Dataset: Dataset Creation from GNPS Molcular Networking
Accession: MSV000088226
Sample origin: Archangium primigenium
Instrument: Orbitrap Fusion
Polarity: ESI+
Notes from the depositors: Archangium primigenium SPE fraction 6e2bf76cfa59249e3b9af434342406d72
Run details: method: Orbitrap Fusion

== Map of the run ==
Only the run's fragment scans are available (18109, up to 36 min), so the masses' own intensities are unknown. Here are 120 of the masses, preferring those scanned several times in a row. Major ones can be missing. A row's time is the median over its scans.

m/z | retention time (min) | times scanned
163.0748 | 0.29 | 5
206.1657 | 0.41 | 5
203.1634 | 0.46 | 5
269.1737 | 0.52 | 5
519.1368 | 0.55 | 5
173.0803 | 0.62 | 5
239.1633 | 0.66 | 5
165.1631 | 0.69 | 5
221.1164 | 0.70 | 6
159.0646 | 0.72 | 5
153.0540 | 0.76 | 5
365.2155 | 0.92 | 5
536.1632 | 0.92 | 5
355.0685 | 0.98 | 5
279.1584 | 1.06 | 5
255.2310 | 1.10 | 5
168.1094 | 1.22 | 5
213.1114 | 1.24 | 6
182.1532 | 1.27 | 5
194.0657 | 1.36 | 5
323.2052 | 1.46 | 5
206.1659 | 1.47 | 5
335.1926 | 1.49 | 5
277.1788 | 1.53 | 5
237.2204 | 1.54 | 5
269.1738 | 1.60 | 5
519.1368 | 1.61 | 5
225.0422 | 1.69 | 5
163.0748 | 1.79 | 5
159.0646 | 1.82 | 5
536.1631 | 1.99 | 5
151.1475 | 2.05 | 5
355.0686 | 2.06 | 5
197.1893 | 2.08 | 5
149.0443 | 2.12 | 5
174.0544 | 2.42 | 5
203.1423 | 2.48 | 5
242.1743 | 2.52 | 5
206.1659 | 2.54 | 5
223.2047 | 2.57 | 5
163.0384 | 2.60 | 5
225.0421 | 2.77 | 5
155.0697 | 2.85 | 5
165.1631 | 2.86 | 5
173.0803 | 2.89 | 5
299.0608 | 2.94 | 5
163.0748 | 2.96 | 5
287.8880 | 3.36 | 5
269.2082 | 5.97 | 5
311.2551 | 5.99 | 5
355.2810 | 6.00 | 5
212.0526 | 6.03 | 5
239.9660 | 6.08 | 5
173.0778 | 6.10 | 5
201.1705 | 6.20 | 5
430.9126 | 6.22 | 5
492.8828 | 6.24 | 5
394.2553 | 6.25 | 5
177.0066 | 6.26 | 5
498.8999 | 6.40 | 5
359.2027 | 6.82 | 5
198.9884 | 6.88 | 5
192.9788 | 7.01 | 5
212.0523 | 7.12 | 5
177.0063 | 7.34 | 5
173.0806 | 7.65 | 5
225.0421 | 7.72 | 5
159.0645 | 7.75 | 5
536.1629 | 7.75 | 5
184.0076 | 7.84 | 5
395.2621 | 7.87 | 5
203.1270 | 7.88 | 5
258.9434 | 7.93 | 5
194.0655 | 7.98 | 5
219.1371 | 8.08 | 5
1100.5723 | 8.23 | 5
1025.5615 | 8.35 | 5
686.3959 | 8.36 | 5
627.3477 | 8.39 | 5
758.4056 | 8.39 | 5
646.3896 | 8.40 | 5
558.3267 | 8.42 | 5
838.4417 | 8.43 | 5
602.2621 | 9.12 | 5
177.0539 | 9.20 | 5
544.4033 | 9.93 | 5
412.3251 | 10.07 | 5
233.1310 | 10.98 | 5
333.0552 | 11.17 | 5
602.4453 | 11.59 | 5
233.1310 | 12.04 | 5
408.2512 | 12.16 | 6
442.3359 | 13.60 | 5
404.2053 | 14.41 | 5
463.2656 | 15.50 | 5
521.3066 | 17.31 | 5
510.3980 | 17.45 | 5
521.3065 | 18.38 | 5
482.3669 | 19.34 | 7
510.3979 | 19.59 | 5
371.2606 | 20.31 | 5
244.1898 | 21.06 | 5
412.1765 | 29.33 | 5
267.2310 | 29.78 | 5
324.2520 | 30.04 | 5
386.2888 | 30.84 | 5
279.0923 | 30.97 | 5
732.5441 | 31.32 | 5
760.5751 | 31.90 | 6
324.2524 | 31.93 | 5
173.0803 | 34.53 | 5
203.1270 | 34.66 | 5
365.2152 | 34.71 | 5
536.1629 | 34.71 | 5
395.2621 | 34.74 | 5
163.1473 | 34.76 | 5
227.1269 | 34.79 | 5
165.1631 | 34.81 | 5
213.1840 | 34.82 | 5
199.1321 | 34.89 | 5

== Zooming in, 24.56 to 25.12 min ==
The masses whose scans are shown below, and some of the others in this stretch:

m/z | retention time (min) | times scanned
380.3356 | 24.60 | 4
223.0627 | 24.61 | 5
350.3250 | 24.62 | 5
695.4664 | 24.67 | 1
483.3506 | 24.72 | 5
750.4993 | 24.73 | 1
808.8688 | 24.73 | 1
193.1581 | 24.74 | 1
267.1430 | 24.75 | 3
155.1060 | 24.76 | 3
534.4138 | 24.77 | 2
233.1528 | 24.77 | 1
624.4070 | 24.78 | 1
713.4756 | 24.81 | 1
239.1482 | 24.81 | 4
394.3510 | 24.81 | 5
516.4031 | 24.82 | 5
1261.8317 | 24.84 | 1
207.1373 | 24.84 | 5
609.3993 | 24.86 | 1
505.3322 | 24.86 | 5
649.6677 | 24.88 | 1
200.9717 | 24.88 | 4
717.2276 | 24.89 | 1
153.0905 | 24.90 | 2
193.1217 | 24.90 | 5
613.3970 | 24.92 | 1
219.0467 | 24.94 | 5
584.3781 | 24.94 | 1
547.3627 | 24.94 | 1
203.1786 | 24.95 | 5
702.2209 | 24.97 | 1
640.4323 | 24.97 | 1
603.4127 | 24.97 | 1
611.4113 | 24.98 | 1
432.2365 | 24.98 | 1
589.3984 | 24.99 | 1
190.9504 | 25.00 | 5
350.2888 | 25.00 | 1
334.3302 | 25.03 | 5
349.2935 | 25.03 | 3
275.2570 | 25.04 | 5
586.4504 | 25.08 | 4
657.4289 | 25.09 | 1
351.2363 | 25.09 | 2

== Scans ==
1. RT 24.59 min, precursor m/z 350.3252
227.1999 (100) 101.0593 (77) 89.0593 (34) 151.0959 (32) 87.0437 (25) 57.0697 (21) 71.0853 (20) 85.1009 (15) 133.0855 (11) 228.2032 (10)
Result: Ion C19H44NO4+, likely [M+NH4]+ of C19H40O4; structure open. (p = 0.88). Likely class: Organooxygen compounds.
Fragment ions:
57.0697 C4H9+
71.0853 C5H11+
85.1009 C6H13+
87.0437 C4H7O2+
101.0593 C5H9O2+
151.0959 C6H15O4+
Candidates for C19H40O4 [M+NH4]+, with the chance of each:
2-[2-(2-tridecoxyethoxy)ethoxy]ethanol, CCCCCCCCCCCCCOCCOCCOCCO 45%
2-[2-[2-(11-methyldodecoxy)ethoxy]ethoxy]ethanol, CC(C)CCCCCCCCCCOCCOCCOCCO 5%
not listed 50%

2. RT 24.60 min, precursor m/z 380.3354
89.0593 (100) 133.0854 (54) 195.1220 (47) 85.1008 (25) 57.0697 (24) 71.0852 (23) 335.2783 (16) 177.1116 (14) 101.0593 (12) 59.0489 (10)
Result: [M+NH4]+ of C20H42O5; probably 3,6,9,12-Tetraoxatetracosan-1-ol, CCCCCCCCCCCCOCCOCCOCCOCCO or a near isomer. (p = 0.78). Likely class: Organooxygen compounds.
Fragment ions:
57.0697 C4H9+
59.0489 C3H7O+
71.0852 C5H11+
85.1008 C6H13+
101.0593 C5H9O2+
195.1220 C8H19O5+
335.2783 C18H39O5+ (loss of C2H7N)

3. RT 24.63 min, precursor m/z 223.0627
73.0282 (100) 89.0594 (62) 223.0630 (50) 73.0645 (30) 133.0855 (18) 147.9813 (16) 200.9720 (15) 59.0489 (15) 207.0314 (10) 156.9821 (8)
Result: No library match. Formula: undetermined. By mass alone: 89.0594 C4H9O2+, 73.0645 C4H9O+, 73.0282 C3H5O2+, 59.0489 C3H7O+.

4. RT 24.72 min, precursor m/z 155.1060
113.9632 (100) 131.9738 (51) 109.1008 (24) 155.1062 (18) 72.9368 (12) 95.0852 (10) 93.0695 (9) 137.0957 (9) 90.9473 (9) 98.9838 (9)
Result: Ion C9H15O2+, likely [M+H]+ of C9H14O2; structure open. Some main peaks are unassigned, so the spectrum may be mixed.

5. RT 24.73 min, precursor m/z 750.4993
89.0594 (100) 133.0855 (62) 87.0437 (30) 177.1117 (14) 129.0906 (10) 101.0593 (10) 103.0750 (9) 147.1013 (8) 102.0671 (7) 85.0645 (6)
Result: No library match. Formula: undetermined. By mass alone: 147.1013 C7H15O3+, 129.0906 C7H13O2+, 103.0750 C5H11O2+, 101.0593 C5H9O2+, 89.0594 C4H9O2+, 87.0437 C4H7O2+, 85.0645 C5H9O+.

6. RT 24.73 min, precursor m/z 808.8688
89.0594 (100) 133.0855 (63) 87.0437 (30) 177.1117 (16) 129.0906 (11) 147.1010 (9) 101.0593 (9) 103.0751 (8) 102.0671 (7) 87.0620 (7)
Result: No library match. Formula: undetermined. By mass alone: 147.1010 C7H15O3+, 129.0906 C7H13O2+, 103.0751 C5H11O2+, 101.0593 C5H9O2+, 89.0594 C4H9O2+, 87.0437 C4H7O2+.

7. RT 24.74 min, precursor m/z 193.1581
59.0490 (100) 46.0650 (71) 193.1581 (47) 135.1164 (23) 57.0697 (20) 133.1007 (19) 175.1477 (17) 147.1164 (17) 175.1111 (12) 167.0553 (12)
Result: Ion C13H21O+, likely [M+H]+ of C13H20O; structure open. (p = 0.80).
Fragment ions:
57.0697 C4H9+
59.0490 C3H7O+
135.1164 C10H15+ (loss of C3H6O)
147.1164 C11H15+ (loss of C2H6O)
175.1477 C13H19+ (loss of H2O)
193.1581 C13H21O+ precursor

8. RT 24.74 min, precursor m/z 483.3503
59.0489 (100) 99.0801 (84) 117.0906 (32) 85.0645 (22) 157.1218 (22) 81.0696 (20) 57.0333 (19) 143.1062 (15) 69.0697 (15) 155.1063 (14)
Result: [M+H]+ of C24H50O9; probably PPG (8), CC(O)COC(C)COC(C)COC(C)COC(C)COC(C)COC(C)COC(C)CO or a near isomer. (p = 0.75). Likely class: Organooxygen compounds.
Fragment ions:
57.0333 C3H5O+
59.0489 C3H7O+
69.0697 C5H9+
81.0696 C6H9+
85.0645 C5H9O+
99.0801 C6H11O+
117.0906 C6H13O2+
143.1062 C8H15O2+
155.1063 C9H15O2+
157.1218 C9H17O2+

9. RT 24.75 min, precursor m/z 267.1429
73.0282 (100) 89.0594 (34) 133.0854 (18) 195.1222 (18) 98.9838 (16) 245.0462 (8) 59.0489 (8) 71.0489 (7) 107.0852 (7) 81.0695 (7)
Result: Ion C11H23O7+, likely [M+H]+ of C11H22O7; structure open. (p = 0.81).
Fragment ions:
59.0489 C3H7O+
71.0489 C4H7O+
73.0282 C3H5O2+
81.0695 C6H9+
89.0594 C4H9O2+
107.0852 C8H11+
195.1222 C8H19O5+ (loss of C3H4O2)

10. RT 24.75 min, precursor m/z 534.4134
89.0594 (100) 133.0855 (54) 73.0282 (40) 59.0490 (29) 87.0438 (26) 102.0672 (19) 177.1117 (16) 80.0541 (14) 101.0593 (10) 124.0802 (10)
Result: Ion formula probably C32H56NO5+. (p = 0.52).
Fragment ions:
59.0490 C3H7O+
73.0282 C3H5O2+
87.0438 C4H7O2+
101.0593 C5H9O2+

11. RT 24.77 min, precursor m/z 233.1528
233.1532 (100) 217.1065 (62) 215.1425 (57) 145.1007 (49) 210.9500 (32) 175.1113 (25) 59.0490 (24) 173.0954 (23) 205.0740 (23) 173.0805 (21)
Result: Composition C15H21O2+; not identified further. (p = 1.00).
Fragment ions:
59.0490 C3H7O+
145.1007 C11H13+ (loss of C4H8O2)
173.0954 C12H13O+ (loss of C3H8O)
175.1113 C12H15O+ (loss of C3H6O)
215.1425 C15H19O+ (loss of H2O)
233.1532 C15H21O2+ precursor

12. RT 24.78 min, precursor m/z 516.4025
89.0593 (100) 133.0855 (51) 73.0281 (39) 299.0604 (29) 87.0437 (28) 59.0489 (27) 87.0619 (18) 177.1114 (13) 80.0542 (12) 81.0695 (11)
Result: Ion formula probably C32H54NO4+. (p = 0.68).
Fragment ions:
59.0489 C3H7O+
73.0281 C3H5O2+
81.0695 C6H9+
87.0437 C4H7O2+

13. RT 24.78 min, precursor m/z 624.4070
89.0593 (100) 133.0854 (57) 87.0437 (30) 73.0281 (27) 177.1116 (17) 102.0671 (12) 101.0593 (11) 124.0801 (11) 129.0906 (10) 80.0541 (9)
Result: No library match. Formula candidates: C34H58NO9+ 0.16. By mass alone: 129.0906 C7H13O2+, 101.0593 C5H9O2+, 89.0593 C4H9O2+, 87.0437 C4H7O2+, 73.0281 C3H5O2+.

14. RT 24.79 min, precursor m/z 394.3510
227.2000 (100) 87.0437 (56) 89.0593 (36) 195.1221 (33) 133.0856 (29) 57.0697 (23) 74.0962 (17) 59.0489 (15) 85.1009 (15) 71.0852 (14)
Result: Ion formula probably C21H48NO5+. (p = 0.84).
Fragment ions:
57.0697 C4H9+
59.0489 C3H7O+
71.0852 C5H11+
85.1009 C6H13+
87.0437 C4H7O2+
195.1221 C8H19O5+

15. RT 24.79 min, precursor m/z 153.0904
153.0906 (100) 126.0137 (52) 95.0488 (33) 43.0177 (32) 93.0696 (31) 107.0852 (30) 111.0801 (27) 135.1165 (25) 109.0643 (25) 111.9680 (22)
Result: Ion C9H13O2+, likely [M+H]+ of C9H12O2; structure open. (p = 0.94).
Fragment ions:
43.0177 C2H3O+
93.0696 C7H9+ (loss of C2H4O2)
95.0488 C6H7O+ (loss of C3H6O)
107.0852 C8H11+ (loss of CH2O2)
109.0643 C7H9O+ (loss of C2H4O)
111.0801 C7H11O+ (loss of C2H2O)
153.0906 C9H13O2+ precursor

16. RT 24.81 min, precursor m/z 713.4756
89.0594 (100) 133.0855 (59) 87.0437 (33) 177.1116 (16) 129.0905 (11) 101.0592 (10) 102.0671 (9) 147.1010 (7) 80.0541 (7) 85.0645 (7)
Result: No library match. Formula: undetermined. By mass alone: 147.1010 C7H15O3+, 129.0905 C7H13O2+, 101.0592 C5H9O2+, 89.0594 C4H9O2+, 87.0437 C4H7O2+, 85.0645 C5H9O+.

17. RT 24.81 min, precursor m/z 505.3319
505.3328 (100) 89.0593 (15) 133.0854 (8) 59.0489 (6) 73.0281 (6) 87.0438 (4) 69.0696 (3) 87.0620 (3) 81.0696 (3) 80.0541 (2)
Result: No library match. Formula: undetermined. By mass alone: 89.0593 C4H9O2+, 87.0438 C4H7O2+, 81.0696 C6H9+, 73.0281 C3H5O2+, 69.0696 C5H9+, 59.0489 C3H7O+.

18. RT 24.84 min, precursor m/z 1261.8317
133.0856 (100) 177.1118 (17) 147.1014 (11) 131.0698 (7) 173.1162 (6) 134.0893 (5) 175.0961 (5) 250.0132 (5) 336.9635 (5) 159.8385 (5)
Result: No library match. Formula: undetermined. By mass alone: 173.1162 C9H17O3+, 147.1014 C7H15O3+, 131.0698 C6H11O3+.

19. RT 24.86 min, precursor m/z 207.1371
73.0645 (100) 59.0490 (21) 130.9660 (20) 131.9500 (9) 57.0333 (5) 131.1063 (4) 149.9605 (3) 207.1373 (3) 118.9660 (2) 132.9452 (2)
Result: Ion formula probably C13H19O2+. (p = 0.84).
Fragment ions:
57.0333 C3H5O+
59.0490 C3H7O+
73.0645 C4H9O+
207.1373 C13H19O2+ precursor

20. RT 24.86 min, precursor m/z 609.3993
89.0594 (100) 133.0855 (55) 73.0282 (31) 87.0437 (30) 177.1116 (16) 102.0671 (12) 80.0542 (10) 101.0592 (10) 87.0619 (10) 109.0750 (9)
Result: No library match. Formula: undetermined. By mass alone: 101.0592 C5H9O2+, 89.0594 C4H9O2+, 87.0437 C4H7O2+, 73.0282 C3H5O2+.

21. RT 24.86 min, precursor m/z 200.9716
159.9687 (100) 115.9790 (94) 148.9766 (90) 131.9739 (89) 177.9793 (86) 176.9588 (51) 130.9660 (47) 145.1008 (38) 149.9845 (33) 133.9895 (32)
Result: Likely inorganic or metal-containing ion. (p = 0.80)

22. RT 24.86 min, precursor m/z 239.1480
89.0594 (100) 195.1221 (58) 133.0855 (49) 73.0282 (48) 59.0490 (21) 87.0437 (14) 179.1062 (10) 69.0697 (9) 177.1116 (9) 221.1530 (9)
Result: [M+H]+ of C10H22O6; a weak lead is pentaethylene glycol, OCCOCCOCCOCCOCCO or something close to it. (p = 0.56).
Fragment ions:
59.0490 C3H7O+
69.0697 C5H9+
73.0282 C3H5O2+
87.0437 C4H7O2+
89.0594 C4H9O2+
177.1116 C8H17O4+ (loss of C2H6O2)
195.1221 C8H19O5+ (loss of C2H4O)
Candidates for C10H22O6 [M+H]+, with the chance of each:
pentaethylene glycol, OCCOCCOCCOCCOCCO 42%
not listed 58%

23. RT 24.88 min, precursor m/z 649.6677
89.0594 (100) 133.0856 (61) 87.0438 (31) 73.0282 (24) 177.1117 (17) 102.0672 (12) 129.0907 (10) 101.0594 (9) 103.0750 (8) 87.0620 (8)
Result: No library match. Formula: undetermined. By mass alone: 129.0907 C7H13O2+, 103.0750 C5H11O2+, 101.0594 C5H9O2+, 89.0594 C4H9O2+, 87.0438 C4H7O2+, 73.0282 C3H5O2+.

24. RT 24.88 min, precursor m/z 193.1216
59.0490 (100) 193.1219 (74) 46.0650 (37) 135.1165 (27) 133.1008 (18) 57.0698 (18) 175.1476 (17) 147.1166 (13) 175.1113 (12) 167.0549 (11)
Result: Ion C12H17O2+, likely [M+H]+ of C12H16O2; structure open. (p = 0.87).
Fragment ions:
57.0698 C4H9+
59.0490 C3H7O+
135.1165 C10H15+ (loss of C2H2O2)
147.1166 C11H15+ (loss of CH2O2)
175.1113 C12H15O+ (loss of H2O)
193.1219 C12H17O2+ precursor

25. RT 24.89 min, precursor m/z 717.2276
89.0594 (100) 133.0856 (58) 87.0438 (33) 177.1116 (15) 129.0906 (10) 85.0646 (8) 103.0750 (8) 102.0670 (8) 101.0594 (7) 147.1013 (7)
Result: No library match. Formula candidates: C24H45O24+ 0.50; C40H38NaO11+ 0.18. By mass alone: 147.1013 C7H15O3+, 129.0906 C7H13O2+, 103.0750 C5H11O2+, 101.0594 C5H9O2+, 89.0594 C4H9O2+, 87.0438 C4H7O2+, 85.0646 C5H9O+.

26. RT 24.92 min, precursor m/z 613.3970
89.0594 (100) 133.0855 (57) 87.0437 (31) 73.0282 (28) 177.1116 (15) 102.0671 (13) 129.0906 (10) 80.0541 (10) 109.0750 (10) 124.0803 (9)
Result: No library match. Formula: undetermined. By mass alone: 129.0906 C7H13O2+, 89.0594 C4H9O2+, 87.0437 C4H7O2+, 73.0282 C3H5O2+.

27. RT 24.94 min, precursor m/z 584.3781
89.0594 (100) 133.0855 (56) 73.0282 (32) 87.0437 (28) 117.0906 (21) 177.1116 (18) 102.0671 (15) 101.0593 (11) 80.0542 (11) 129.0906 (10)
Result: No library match. Formula candidates: C31H54NO9+ 0.22. By mass alone: 129.0906 C7H13O2+, 117.0906 C6H13O2+, 101.0593 C5H9O2+, 89.0594 C4H9O2+, 87.0437 C4H7O2+, 73.0282 C3H5O2+.

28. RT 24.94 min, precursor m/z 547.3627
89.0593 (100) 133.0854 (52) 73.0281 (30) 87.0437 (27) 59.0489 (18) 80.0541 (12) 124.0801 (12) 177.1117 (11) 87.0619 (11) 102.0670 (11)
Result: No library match. Formula: undetermined. By mass alone: 89.0593 C4H9O2+, 87.0437 C4H7O2+, 73.0281 C3H5O2+, 59.0489 C3H7O+.

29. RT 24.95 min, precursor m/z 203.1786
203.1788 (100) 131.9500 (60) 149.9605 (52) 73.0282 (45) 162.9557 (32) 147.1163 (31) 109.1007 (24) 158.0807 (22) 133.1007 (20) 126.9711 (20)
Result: Composition C15H23+; not identified further. Some main peaks are unassigned, so the spectrum may be mixed.

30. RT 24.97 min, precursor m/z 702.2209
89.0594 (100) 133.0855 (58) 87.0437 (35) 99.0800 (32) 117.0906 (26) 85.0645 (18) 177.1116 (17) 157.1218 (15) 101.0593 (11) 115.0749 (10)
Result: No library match. Formula candidates: C30H40NO18+ 0.89. Top candidate: [M+NH4]+ of C30H36O18. Under C30H40NO18+: assigned ions: 177.1116 C8H17O4+, 157.1218 C9H17O2+, 117.0906 C6H13O2+, 115.0749 C6H11O2+, 101.0593 C5H9O2+, 99.0800 C6H11O+, 89.0594 C4H9O2+, 87.0437 C4H7O2+, 85.0645 C5H9O+.

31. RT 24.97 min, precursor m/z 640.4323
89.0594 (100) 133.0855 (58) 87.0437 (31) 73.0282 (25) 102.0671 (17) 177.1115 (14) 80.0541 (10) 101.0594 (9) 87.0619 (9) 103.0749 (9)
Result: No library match. Formula candidates: C35H63NO7P+ 0.28. By mass alone: 103.0749 C5H11O2+, 101.0594 C5H9O2+, 89.0594 C4H9O2+, 87.0437 C4H7O2+, 73.0282 C3H5O2+.

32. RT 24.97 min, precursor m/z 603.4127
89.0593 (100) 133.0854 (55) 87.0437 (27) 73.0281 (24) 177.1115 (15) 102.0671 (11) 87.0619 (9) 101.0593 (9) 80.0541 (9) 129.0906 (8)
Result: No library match. Formula: undetermined. By mass alone: 129.0906 C7H13O2+, 101.0593 C5H9O2+, 89.0593 C4H9O2+, 87.0437 C4H7O2+, 73.0281 C3H5O2+.

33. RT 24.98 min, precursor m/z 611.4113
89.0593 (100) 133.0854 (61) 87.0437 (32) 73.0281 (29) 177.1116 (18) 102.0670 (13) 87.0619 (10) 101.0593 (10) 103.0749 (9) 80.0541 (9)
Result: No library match. Formula: undetermined. By mass alone: 103.0749 C5H11O2+, 101.0593 C5H9O2+, 89.0593 C4H9O2+, 87.0437 C4H7O2+, 73.0281 C3H5O2+.

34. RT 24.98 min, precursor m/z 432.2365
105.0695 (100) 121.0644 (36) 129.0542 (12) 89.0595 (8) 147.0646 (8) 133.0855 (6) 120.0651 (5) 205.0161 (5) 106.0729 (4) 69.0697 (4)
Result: Ion C24H34NO6+, likely [M+NH4]+ of C24H30O6; structure open. (p = 0.73).
Fragment ions:
69.0697 C5H9+
105.0695 C8H9+
121.0644 C8H9O+
129.0542 C6H9O3+
147.0646 C6H11O4+
Candidates for C24H30O6 [M+NH4]+, with the chance of each:
Cc1ccc(C2OC3COC(c4ccc(C(C)C)cc4)OC3C(C(O)CO)O2)cc1 (in silico) 11%
not listed 89%

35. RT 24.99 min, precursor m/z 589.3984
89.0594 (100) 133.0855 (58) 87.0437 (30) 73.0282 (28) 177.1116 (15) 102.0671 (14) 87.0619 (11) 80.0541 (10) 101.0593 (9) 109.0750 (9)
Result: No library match. Formula: undetermined. By mass alone: 101.0593 C5H9O2+, 89.0594 C4H9O2+, 87.0437 C4H7O2+, 73.0282 C3H5O2+.

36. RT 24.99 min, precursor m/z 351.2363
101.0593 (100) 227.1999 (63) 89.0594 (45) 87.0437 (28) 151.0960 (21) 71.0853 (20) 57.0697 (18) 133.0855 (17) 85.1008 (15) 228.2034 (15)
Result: Ion C17H35O7+, likely [M+H]+ of C17H34O7; structure open. (p = 0.89).
Fragment ions:
57.0697 C4H9+
71.0853 C5H11+
85.1008 C6H13+
87.0437 C4H7O2+
89.0594 C4H9O2+
101.0593 C5H9O2+
151.0960 C6H15O4+
227.1999 C14H27O2+

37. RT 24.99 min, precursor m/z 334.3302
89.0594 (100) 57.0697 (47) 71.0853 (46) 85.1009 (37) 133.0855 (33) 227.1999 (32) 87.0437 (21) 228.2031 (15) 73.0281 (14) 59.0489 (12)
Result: Ion C19H44NO3+, likely [M+NH4]+ of C19H40O3; structure open. (p = 0.80).
Fragment ions:
57.0697 C4H9+
59.0489 C3H7O+
71.0853 C5H11+
73.0281 C3H5O2+
85.1009 C6H13+
87.0437 C4H7O2+
Candidates for C19H40O3 [M+NH4]+, with the chance of each:
2-(2-pentadecoxyethoxy)ethanol, CCCCCCCCCCCCCCCOCCOCCO 46%
not listed 54%

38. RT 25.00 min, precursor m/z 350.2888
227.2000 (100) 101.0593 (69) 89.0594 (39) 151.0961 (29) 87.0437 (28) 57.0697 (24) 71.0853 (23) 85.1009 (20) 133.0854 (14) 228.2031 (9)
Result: Ion C18H40NO5+, likely [M+NH4]+ of C18H36O5; structure open. (p = 0.91).
Fragment ions:
57.0697 C4H9+
71.0853 C5H11+
85.1009 C6H13+
87.0437 C4H7O2+
101.0593 C5H9O2+
151.0961 C6H15O4+
Candidates for C18H36O5 [M+NH4]+, with the chance of each:
2-[2-(2-hydroxyethoxy)ethoxy]ethyl dodecanoate, CCCCCCCCCCCC(=O)OCCOCCOCCO 23%
not listed 77%

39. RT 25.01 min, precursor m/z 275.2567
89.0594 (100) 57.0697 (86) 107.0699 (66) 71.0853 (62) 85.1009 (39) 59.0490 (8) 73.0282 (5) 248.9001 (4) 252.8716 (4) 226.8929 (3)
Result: [M+H]+ of C16H34O3; probably 2-(2-dodecoxyethoxy)ethanol, CCCCCCCCCCCCOCCOCCO or a near isomer. (p = 0.77).
Fragment ions:
57.0697 C4H9+
59.0490 C3H7O+
71.0853 C5H11+
73.0282 C3H5O2+
85.1009 C6H13+
107.0699 C4H11O3+

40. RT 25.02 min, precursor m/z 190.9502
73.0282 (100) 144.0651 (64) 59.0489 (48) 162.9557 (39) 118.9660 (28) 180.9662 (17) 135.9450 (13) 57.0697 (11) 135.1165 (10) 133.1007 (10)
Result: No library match. Formula: undetermined. Mass differences fit CO to 162.9557.

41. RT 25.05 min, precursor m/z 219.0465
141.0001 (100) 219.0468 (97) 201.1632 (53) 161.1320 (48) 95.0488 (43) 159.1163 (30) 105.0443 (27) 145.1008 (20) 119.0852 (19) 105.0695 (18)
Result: [M+H]+ of C12H10O2S: Diphenylsulfone, O=S(=O)(c1ccccc1)c1ccccc1.

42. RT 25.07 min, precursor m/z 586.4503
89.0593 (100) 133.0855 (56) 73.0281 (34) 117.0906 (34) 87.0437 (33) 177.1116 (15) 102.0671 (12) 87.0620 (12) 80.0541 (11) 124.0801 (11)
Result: Ion formula probably C29H64NO10+. (p = 0.52).
Fragment ions:
73.0281 C3H5O2+
87.0437 C4H7O2+
89.0593 C4H9O2+
117.0906 C6H13O2+
177.1116 C8H17O4+

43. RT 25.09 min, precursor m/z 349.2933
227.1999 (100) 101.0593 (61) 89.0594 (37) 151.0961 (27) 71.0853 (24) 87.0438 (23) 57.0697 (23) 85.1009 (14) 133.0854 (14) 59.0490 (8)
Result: Ion formula probably C19H41O5+. (p = 0.84). Likely class: Organooxygen compounds.
Fragment ions:
57.0697 C4H9+
59.0490 C3H7O+
71.0853 C5H11+
85.1009 C6H13+
87.0438 C4H7O2+
101.0593 C5H9O2+
151.0961 C6H15O4+

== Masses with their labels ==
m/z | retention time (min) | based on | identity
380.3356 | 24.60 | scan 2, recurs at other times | likely 3,6,9,12-Tetraoxatetracosan-1-ol or an isomer, C20H42O5 [M+NH4]+, usually a lab contaminant (perhaps background, or a peak's tail)
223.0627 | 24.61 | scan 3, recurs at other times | unknown (perhaps background, or a peak's tail)
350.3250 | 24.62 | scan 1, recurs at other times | probably C19H40O4 [M+NH4]+ (perhaps background, or a peak's tail)
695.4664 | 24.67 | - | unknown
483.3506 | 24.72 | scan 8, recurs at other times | likely PPG (8) or an isomer, C24H50O9 [M+H]+, usually a lab contaminant (perhaps background, or a peak's tail)
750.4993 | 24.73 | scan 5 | unknown
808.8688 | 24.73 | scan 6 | unknown
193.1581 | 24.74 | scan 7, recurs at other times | probably C13H20O [M+H]+ (perhaps background, or a peak's tail)
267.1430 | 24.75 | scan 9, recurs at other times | probably C11H22O7 [M+H]+ (perhaps background, or a peak's tail)
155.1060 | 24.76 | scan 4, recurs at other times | probably C9H14O2 [M+H]+ (the spectrum may be mixed) (perhaps background, or a peak's tail)
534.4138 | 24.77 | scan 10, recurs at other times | tentatively C32H56NO5+ (perhaps background, or a peak's tail)
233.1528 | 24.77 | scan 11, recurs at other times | C15H21O2+ (perhaps background, or a peak's tail)
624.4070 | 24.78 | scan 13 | unknown
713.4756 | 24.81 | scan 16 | unknown
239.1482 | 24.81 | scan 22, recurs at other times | tentatively pentaethylene glycol or an isomer, C10H22O6 [M+H]+, usually a lab contaminant (perhaps background, or a peak's tail)
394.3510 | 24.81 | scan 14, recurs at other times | tentatively C21H48NO5+ (perhaps background, or a peak's tail)
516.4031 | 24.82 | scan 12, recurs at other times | tentatively C32H54NO4+ (perhaps background, or a peak's tail)
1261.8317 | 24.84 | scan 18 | unknown
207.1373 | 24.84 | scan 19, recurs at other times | tentatively C13H19O2+ (perhaps background, or a peak's tail)
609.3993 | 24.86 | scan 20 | unknown
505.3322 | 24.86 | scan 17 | unknown
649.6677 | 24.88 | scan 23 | unknown
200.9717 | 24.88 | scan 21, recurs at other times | probably an inorganic or metal-containing ion (perhaps background, or a peak's tail)
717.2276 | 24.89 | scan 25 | unknown
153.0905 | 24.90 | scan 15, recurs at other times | probably C9H12O2 [M+H]+ (perhaps background, or a peak's tail)
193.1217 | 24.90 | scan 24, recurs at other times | probably C12H16O2 [M+H]+ (perhaps background, or a peak's tail)
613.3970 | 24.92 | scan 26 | unknown
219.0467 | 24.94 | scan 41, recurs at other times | likely Diphenylsulfone, C12H10O2S [M+H]+, usually a lab contaminant (perhaps background, or a peak's tail)
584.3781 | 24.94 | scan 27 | unknown
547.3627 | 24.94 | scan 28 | unknown
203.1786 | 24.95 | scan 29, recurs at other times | probably C15H23+ (the spectrum may be mixed) (perhaps background, or a peak's tail)
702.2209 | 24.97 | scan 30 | unknown
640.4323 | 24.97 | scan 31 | unknown
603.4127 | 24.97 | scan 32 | unknown
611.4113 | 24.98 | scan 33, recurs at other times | unknown (perhaps background, or a peak's tail)
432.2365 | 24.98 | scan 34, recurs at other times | probably C24H30O6 [M+NH4]+ (perhaps background, or a peak's tail)
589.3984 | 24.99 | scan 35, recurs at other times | unknown (perhaps background, or a peak's tail)
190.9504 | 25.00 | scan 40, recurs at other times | unknown (perhaps background, or a peak's tail)
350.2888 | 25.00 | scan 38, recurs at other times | probably C18H36O5 [M+NH4]+ (perhaps background, or a peak's tail)
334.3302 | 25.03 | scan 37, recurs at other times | probably C19H40O3 [M+NH4]+ (perhaps background, or a peak's tail)
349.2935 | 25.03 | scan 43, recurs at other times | tentatively C19H41O5+ (perhaps background, or a peak's tail)
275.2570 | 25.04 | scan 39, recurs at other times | likely 2-(2-dodecoxyethoxy)ethanol or an isomer, C16H34O3 [M+H]+, usually a lab contaminant (perhaps background, or a peak's tail)
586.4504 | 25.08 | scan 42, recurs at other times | tentatively C29H64NO10+ (perhaps background, or a peak's tail)
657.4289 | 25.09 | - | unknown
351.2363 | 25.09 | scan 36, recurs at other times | probably C17H34O7 [M+H]+ (perhaps background, or a peak's tail)